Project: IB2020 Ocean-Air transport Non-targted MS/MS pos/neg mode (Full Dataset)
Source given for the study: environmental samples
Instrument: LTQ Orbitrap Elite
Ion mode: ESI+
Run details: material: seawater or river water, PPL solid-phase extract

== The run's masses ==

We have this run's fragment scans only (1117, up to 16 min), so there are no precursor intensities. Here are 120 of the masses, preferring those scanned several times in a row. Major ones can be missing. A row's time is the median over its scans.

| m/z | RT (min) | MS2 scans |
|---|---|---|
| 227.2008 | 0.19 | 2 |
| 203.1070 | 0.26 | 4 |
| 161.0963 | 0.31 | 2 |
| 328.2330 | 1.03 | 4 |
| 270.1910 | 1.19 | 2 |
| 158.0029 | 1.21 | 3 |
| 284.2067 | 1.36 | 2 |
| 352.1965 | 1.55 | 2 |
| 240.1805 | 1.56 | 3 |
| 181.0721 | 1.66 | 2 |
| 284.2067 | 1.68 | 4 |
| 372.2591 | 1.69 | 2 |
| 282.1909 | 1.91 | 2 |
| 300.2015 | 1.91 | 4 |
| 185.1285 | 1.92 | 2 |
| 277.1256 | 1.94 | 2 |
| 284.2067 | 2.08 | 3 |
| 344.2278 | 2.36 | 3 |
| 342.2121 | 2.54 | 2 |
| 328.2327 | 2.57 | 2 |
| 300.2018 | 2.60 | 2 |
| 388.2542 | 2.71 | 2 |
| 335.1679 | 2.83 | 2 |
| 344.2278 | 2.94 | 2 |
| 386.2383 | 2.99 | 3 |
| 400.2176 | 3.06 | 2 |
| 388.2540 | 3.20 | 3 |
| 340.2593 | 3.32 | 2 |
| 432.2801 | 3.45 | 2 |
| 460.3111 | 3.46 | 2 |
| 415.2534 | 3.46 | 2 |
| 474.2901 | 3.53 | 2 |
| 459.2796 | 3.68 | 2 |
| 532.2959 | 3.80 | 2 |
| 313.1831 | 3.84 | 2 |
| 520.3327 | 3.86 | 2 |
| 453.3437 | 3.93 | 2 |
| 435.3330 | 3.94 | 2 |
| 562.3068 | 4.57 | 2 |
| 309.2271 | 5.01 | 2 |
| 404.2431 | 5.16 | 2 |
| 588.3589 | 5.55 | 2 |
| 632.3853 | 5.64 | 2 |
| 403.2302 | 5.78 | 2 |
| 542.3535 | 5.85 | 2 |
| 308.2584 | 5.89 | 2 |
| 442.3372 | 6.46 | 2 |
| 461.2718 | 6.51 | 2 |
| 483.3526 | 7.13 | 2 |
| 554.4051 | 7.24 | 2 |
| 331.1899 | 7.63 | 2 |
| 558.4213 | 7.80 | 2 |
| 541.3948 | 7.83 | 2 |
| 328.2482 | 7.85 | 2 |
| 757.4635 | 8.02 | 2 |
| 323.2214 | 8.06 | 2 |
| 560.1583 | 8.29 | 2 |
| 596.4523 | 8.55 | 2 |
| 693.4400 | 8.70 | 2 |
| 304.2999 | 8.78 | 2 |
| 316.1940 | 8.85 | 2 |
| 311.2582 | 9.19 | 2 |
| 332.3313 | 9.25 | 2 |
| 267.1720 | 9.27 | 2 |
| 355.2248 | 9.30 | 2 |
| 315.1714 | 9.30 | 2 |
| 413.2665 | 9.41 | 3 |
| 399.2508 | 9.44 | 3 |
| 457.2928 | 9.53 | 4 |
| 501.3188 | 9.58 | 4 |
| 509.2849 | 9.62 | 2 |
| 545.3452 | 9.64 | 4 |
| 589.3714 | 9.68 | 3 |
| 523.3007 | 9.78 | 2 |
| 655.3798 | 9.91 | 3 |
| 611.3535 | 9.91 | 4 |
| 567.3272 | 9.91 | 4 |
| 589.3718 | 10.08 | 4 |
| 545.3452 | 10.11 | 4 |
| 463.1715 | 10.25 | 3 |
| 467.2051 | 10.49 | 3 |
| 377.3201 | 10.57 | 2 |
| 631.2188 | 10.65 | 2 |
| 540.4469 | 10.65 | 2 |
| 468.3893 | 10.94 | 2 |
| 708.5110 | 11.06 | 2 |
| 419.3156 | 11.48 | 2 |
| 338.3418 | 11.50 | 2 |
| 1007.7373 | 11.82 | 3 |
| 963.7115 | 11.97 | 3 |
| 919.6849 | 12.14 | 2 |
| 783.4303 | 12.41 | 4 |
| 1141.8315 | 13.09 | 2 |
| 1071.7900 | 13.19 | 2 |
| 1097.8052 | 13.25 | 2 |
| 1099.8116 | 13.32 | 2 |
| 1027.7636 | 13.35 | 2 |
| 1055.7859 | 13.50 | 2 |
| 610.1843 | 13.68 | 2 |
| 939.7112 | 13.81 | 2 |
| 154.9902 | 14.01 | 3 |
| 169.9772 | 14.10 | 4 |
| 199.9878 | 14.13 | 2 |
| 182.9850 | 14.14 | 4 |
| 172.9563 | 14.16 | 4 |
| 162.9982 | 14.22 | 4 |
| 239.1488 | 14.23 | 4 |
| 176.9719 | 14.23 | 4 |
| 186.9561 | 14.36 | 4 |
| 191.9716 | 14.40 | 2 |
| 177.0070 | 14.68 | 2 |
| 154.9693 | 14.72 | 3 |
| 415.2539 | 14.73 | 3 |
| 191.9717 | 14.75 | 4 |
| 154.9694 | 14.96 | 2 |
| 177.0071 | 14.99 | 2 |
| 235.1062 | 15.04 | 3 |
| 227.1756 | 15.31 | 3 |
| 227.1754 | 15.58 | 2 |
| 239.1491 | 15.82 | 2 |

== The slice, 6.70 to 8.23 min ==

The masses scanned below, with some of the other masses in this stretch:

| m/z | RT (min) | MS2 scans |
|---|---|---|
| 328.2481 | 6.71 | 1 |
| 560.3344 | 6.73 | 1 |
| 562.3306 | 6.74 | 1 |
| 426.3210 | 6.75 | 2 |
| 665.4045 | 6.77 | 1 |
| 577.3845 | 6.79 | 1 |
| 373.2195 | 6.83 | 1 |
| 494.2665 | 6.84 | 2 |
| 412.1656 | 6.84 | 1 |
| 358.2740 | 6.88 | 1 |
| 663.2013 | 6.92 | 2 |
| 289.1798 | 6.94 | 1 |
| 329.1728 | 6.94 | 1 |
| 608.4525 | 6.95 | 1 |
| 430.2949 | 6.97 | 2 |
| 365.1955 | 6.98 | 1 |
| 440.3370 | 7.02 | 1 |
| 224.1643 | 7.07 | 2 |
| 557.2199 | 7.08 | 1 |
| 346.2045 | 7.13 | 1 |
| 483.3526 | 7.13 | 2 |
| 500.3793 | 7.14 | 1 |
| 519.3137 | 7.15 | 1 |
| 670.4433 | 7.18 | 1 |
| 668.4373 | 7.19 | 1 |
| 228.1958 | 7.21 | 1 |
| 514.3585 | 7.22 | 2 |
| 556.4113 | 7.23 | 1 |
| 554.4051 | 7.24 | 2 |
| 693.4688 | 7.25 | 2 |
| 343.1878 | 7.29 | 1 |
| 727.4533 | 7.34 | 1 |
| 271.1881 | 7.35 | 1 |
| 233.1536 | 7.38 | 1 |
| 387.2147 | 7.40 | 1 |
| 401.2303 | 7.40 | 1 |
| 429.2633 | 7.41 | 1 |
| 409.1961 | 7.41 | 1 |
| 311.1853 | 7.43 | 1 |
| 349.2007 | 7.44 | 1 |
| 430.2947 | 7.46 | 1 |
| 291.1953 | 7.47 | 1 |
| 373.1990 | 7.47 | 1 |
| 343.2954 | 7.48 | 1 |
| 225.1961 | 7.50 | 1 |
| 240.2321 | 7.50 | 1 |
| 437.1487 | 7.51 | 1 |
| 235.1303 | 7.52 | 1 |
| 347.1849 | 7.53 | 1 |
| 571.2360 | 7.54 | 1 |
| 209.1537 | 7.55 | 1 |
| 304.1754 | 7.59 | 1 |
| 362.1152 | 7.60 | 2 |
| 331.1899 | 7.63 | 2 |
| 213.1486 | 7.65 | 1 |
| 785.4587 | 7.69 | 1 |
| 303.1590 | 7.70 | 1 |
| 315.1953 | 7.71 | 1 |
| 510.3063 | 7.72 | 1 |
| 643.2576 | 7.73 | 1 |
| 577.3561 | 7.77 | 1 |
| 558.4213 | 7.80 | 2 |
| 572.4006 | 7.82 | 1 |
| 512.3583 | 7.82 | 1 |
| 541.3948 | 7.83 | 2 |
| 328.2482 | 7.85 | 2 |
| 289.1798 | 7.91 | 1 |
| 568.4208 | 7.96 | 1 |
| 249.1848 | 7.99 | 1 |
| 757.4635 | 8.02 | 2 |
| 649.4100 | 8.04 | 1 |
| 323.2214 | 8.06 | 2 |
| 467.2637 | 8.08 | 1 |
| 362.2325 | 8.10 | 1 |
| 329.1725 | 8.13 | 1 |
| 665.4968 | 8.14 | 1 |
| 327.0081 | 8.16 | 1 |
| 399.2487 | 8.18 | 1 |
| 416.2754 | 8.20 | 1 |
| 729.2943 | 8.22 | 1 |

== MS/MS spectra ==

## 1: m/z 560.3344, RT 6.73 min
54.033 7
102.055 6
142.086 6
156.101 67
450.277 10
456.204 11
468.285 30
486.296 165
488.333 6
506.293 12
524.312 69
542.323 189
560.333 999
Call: Mass differences fit H2O to 542.323, 2 H2O to 524.312. Fragments with one fitting formula: 156.101 C8H14NO2+. Ranked ion formulas (unconfirmed): C28H51NO8P+, score 0.74; C33H47NNaO5+, score 0.23. The first would be C28H50NO8P as [M+H]+.

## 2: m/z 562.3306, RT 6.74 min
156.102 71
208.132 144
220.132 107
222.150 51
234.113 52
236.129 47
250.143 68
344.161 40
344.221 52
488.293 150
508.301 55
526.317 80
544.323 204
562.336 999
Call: Fragments with one fitting formula: 156.102 C8H14NO2+.

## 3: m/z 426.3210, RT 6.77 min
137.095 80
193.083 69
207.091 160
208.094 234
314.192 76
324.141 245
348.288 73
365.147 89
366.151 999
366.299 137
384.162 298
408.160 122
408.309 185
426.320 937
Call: Mass differences fit H2O to 408.309, C2H4O2 to 366.299. Likely formula C24H43NO5 ([M+H]+, ion C24H44NO5+). Much of the strong signal is not assigned to this ion.

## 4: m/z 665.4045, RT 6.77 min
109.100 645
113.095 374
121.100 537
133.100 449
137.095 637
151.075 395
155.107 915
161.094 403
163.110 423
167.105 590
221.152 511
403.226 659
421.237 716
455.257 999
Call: Tentative composition C40H57O8+. A better scan would help confirm this.

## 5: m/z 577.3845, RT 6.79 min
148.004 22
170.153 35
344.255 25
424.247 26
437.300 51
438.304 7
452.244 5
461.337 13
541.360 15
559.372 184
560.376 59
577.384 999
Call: Mass differences fit H2O to 559.372. Tentative composition C32H53N2O7+.

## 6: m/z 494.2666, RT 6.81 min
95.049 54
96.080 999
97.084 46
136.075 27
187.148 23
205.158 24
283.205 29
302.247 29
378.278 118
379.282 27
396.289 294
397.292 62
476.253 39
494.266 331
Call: Mass differences fit H3PO4 to 396.289. Fragments with one fitting formula: 96.080 C6H10N+, 95.049 C6H7O+.

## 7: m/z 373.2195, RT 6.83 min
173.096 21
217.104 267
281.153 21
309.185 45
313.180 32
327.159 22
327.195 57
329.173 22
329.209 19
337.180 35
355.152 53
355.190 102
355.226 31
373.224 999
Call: Not annotated.

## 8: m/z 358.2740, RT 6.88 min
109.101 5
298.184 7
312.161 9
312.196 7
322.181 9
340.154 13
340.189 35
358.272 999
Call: Tentative composition C23H36NO2+. A better scan would help confirm this.

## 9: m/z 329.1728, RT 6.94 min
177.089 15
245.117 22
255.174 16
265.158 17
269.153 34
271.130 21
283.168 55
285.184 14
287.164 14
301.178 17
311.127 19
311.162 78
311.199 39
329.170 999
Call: Mass differences fit CO to 301.178. Tentative composition C18H26NaO4+. Another ion of the same compound would help confirm this.

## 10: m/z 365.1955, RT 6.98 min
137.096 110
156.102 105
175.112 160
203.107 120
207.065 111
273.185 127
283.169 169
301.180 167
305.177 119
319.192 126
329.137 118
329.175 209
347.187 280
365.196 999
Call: The ion is C20H29O6+.

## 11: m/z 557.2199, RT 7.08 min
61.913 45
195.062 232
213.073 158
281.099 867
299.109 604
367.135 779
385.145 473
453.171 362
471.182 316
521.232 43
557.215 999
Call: Ranked ion formulas (unconfirmed): C24H38NaO13+, score 0.46.

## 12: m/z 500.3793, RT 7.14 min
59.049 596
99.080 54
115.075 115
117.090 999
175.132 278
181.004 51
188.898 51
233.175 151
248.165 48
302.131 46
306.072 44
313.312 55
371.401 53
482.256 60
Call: Tentatively PPG (8), CC(O)COC(C)COC(C)COC(C)COC(C)COC(C)COC(C)COC(C)CO (C24H50O9, [M+NH4]+). Class: Organooxygen compounds.
Structure candidates for C24H50O9 [M+NH4]+, most likely first: PPG (8), CC(O)COC(C)COC(C)COC(C)COC(C)COC(C)COC(C)COC(C)CO (0.70); CC(O)COC(C)COC(C)COC(C)COCC(C)OCC(C)OCC(C)OCC(C)O (0.06); none of these (0.24)

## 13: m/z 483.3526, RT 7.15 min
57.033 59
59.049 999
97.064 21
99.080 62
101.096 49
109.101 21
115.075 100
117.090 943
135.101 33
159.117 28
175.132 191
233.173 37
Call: Comes out with scan 12, and the two masses fit one molecule, C24H50O9, as [M+NH4]+ there and [M+H]+ here. Putatively PPG (8) (C24H50O9, [M+H]+): CC(CO)OCC(C)OCC(C)OCC(C)OCC(C)OCC(C)OCC(C)OCC(C)O. Belongs to Organooxygen compounds.

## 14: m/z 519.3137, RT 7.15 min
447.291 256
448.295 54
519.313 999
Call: Likely formula C24H48O10 ([M+Na]+, ion C24H48NaO10+). Class: Carboxylic acids and derivatives.
Structure candidates for C24H48O10 [M+Na]+, most likely first: CC(O)COC(C)COC(C)COC(C)COC(C)COC(C)COC(C)COCCC(=O)O (0.22); CC(O)COC(C)COC(C)COC(C)COC(C)COC(C)COC(C)COC(C)C(=O)O (in silico) (0.04); CCCCCCCOCCOCCOCCOCCOCCOCCOCCOCCC(=O)O (0.03); CC(CO)OCC(C)OCC(C)OCC(C)OCC(C)OCC(C)OCC(C)OCCC(=O)O (in silico) (0.03); none of these (0.68)

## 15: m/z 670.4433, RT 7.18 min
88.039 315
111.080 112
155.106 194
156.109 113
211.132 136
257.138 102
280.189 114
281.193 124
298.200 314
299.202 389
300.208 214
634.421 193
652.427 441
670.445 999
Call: Mass differences fit 2 H2O to 634.421. Tentative composition C36H62NO10+. The selected precursor is its M+2 isotope peak.

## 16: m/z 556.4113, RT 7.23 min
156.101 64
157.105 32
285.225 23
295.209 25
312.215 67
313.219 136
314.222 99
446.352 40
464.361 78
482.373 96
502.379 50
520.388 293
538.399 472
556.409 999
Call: Mass differences fit H2O to 538.399, 2 H2O to 520.388, 3 H2O to 502.379. Tentative composition C33H54N3O4+.

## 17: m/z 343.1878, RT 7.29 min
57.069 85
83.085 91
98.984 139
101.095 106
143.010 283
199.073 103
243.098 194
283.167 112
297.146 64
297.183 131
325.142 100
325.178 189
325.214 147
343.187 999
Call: Tentatively bis(2-butoxyethyl) 2-hydroxyethyl phosphate, CCCCOCCOP(=O)(OCCO)OCCOCCCC (C14H31O7P, [M+H]+).
Structure candidates for C14H31O7P [M+H]+, most likely first: bis(2-butoxyethyl) 2-hydroxyethyl phosphate, CCCCOCCOP(=O)(OCCO)OCCOCCCC (0.57); none of these (0.43)

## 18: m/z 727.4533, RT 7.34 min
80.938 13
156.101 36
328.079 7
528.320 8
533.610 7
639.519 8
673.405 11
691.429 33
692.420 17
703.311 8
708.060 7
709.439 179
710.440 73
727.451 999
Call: Mass differences fit H2O to 709.439, 2 H2O to 691.429. Likely formula C41H62N2O9 ([M+H]+, ion C41H63N2O9+).

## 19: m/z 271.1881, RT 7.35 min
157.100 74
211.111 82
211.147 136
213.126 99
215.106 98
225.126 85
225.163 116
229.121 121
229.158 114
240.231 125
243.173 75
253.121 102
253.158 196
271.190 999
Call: No confident match or formula.

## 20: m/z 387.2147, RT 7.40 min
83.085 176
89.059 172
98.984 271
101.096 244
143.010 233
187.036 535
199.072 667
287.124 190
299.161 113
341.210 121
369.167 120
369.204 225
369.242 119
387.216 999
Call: Fragments with one fitting formula: 101.096 C6H13O+, 89.059 C4H9O2+, 83.085 C6H11+. Ranked ion formulas (unconfirmed): C16H36O8P+, score 0.50.

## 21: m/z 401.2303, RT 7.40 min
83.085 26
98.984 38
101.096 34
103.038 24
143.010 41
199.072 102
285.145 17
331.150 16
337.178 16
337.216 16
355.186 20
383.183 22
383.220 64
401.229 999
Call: Mass differences fit C2H6O to 355.186. Fragments with one fitting formula: 103.038 C4H7O3+, 101.096 C6H13O+, 83.085 C6H11+.

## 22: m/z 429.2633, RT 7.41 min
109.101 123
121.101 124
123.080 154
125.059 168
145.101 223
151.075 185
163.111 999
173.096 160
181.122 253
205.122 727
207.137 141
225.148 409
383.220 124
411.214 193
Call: Mass differences fit C2H6O to 383.220. Tentative composition C26H37O5+.

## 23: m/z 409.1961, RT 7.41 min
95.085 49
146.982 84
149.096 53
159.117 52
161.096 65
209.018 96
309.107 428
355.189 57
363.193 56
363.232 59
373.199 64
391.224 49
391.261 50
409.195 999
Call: Fragments with one fitting formula: 95.085 C7H11+.

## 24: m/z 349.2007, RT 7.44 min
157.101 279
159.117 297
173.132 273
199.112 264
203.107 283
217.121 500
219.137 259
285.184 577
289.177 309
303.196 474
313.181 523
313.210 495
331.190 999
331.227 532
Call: Mass differences fit H2O to 331.190, CH2O2 + H2O to 285.184. Likely formula C20H28O5 ([M+H]+, ion C20H29O5+).

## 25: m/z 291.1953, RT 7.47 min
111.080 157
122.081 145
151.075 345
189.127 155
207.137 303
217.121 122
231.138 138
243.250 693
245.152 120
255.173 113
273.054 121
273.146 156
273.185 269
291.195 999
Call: Mass differences fit H2O to 273.185, 2 H2O to 255.173, C2H6O to 245.152. Likely formula C18H26O3 ([M+H]+, ion C18H27O3+).

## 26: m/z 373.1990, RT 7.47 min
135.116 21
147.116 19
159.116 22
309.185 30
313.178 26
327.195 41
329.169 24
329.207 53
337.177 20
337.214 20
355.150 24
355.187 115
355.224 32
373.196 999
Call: Mass differences fit H2O to 355.187, 2 H2O to 337.177. Tentative composition C20H30NaO5+.

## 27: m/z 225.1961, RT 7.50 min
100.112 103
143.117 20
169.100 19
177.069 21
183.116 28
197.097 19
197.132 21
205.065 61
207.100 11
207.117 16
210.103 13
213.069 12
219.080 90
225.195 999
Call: The ion is C13H25N2O+. A better scan would help confirm this.

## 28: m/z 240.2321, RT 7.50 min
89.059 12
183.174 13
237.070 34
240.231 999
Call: The ion is C15H30NO+. A better scan would help confirm this.

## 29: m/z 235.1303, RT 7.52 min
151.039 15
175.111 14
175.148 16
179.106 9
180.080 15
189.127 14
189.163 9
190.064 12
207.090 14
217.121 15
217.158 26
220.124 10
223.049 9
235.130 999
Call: Tentative composition C12H20NaO3+. A better scan would help confirm this.

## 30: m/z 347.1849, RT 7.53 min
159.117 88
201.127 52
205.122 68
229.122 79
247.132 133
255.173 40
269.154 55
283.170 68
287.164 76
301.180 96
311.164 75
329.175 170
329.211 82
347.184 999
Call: Mass differences fit C6H10O4 to 201.127. The ion is C20H27O5+.

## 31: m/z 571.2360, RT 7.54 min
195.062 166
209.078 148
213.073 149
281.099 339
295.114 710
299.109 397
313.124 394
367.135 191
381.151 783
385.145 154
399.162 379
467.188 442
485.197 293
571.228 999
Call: Ranked ion formulas (unconfirmed): C25H40NaO13+, score 0.58. The first would be C25H40O13 as [M+Na]+.

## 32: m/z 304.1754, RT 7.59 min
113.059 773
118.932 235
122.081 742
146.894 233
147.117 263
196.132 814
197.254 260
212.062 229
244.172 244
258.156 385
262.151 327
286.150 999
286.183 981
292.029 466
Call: Tentative composition C14H26NO6+. A better scan would help confirm this.

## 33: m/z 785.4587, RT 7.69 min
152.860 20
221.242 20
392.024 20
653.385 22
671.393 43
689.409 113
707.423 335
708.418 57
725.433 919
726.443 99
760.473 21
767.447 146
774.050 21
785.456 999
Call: Mass differences fit H2O to 767.447, C2H4O2 to 725.433.

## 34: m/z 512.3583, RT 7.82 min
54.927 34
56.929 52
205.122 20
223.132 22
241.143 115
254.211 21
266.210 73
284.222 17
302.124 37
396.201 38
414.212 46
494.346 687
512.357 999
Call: Mass differences fit H2O to 494.346. Likely formula C28H49NO7 ([M+H]+, ion C28H50NO7+).

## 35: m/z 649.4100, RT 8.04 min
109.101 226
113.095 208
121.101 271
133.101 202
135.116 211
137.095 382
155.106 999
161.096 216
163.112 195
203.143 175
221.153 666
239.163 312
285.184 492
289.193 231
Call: Fragments with one fitting formula: 155.106 C9H15O2+, 137.095 C9H13O+, 135.116 C10H15+, 121.101 C9H13+, 109.101 C8H13+. Ranked ion formulas (unconfirmed): C40H57O7+, score 0.81. The first would be C40H56O7 as [M+H]+.

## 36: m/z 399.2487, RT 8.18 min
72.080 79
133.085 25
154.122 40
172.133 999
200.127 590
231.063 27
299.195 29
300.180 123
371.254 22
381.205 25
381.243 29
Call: Tentative composition C20H35N2O6+.

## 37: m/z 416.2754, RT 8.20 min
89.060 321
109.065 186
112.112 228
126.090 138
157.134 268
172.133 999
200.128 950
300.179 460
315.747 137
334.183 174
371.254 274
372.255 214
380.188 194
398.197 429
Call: Tentative composition C20H38N3O6+.

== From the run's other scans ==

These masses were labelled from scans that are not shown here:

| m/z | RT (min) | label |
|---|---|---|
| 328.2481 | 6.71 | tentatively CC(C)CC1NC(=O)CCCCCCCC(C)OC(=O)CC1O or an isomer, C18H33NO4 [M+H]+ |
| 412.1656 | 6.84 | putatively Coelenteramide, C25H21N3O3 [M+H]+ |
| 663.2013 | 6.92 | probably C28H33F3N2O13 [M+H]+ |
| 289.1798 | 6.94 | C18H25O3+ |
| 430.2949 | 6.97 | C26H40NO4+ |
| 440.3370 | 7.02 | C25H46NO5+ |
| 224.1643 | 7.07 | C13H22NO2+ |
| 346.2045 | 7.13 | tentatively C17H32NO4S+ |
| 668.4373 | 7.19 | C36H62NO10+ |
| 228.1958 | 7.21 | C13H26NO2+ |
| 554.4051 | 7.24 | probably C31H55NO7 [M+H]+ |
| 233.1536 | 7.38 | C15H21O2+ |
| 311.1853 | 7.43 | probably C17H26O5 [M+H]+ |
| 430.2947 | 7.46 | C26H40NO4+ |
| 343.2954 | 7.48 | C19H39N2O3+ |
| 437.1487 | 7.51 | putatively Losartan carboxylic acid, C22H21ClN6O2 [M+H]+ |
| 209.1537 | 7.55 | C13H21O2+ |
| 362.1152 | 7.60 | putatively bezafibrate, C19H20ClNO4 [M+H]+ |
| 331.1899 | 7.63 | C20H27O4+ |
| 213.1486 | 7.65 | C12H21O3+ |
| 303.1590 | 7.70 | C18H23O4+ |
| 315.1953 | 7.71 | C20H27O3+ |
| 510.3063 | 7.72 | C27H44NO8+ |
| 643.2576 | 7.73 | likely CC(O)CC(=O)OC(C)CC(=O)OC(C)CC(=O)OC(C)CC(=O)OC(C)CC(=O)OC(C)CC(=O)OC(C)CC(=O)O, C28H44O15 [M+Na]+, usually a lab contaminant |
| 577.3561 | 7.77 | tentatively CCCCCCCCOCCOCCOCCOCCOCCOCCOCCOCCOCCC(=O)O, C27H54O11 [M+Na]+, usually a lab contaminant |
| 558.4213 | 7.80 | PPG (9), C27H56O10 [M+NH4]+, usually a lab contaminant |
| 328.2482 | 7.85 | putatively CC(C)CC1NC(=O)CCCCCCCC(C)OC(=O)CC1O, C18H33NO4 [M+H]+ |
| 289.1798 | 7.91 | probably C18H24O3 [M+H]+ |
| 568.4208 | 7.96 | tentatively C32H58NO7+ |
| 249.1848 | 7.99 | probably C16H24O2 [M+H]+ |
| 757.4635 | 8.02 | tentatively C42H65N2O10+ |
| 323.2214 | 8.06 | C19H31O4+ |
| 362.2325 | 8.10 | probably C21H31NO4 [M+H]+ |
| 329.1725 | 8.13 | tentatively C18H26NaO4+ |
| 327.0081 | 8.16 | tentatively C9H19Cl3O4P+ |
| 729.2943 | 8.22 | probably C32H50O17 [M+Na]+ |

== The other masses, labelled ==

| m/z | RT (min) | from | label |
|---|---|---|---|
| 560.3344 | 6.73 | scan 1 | unknown |
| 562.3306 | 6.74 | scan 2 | unknown |
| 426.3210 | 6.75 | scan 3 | probably C24H43NO5 [M+H]+ (the spectrum may be mixed) |
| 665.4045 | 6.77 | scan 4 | tentatively C40H57O8+ |
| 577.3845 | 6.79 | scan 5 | tentatively C32H53N2O7+ |
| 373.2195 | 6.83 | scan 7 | unknown |
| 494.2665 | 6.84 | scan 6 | unknown |
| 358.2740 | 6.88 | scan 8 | tentatively C23H36NO2+ |
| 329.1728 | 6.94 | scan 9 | tentatively C18H26NaO4+ |
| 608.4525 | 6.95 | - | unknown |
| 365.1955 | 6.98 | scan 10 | probably C20H29O6+ |
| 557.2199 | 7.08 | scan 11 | unknown |
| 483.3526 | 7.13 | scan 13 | putatively PPG (8), C24H50O9 [M+H]+, usually a lab contaminant |
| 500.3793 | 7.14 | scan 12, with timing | probably [M+NH4]+ of the molecule that gives 483.3526 (putatively PPG (8)), usually a lab contaminant |
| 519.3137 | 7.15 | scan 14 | probably C24H48O10 [M+Na]+ |
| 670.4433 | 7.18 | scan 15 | perhaps an isotope peak of C36H62NO10+ |
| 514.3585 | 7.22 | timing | probably [M+NH4]+ of the molecule that gives 519.3137 (C24H48O10) |
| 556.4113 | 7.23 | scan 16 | tentatively C33H54N3O4+ |
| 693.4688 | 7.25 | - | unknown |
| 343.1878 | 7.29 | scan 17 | tentatively bis(2-butoxyethyl) 2-hydroxyethyl phosphate, C14H31O7P [M+H]+, usually a lab contaminant |
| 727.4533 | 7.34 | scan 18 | probably C41H62N2O9 [M+H]+ |
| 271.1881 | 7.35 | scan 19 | unknown |
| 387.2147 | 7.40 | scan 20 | unknown |
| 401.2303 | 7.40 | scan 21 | unknown |
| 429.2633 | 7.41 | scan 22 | tentatively C26H37O5+ |
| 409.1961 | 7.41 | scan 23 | unknown |
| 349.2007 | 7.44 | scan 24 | probably C20H28O5 [M+H]+ |
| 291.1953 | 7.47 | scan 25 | probably C18H26O3 [M+H]+ |
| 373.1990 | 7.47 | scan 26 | tentatively C20H30NaO5+ |
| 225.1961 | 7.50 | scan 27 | probably C13H25N2O+ |
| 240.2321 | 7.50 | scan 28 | probably C15H30NO+ |
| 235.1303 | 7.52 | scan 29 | tentatively C12H20NaO3+ |
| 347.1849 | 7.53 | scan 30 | probably C20H27O5+ |
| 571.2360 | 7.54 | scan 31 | unknown |
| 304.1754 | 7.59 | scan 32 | tentatively C14H26NO6+ |
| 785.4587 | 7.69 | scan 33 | unknown |
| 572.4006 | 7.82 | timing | probably [M+NH4]+ of the molecule that gives 577.3561 (tentatively CCCCCCCCOCCOCCOCCOCCOCCOCCOCCOCCOCCC(=O)O), usually a lab contaminant |
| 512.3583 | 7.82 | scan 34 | probably C28H49NO7 [M+H]+ |
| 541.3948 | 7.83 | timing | probably [M+H]+ of the molecule that gives 558.4213 (PPG (9)), usually a lab contaminant |
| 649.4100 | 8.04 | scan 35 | unknown |
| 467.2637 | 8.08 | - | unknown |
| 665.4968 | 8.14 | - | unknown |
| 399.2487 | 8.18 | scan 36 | tentatively C20H35N2O6+ |
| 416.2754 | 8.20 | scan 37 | tentatively C20H38N3O6+ |

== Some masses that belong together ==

- At 7.13 min, 2 masses probably come from one molecule, putatively PPG (8) (C24H50O9), usually a lab contaminant: 483.3526 [M+H]+ and 500.3793 [M+NH4]+.
- At 7.15 min, 2 masses probably come from one molecule, C24H48O10: 519.3137 [M+Na]+ and 514.3585 [M+NH4]+.
- At 7.77 min, 2 masses probably come from one molecule, tentatively CCCCCCCCOCCOCCOCCOCCOCCOCCOCCOCCOCCC(=O)O (C27H54O11), usually a lab contaminant: 577.3561 [M+Na]+ and 572.4006 [M+NH4]+.
- At 7.80 min, 2 masses probably come from one molecule, PPG (9) (C27H56O10), usually a lab contaminant: 558.4213 [M+NH4]+ and 541.3948 [M+H]+.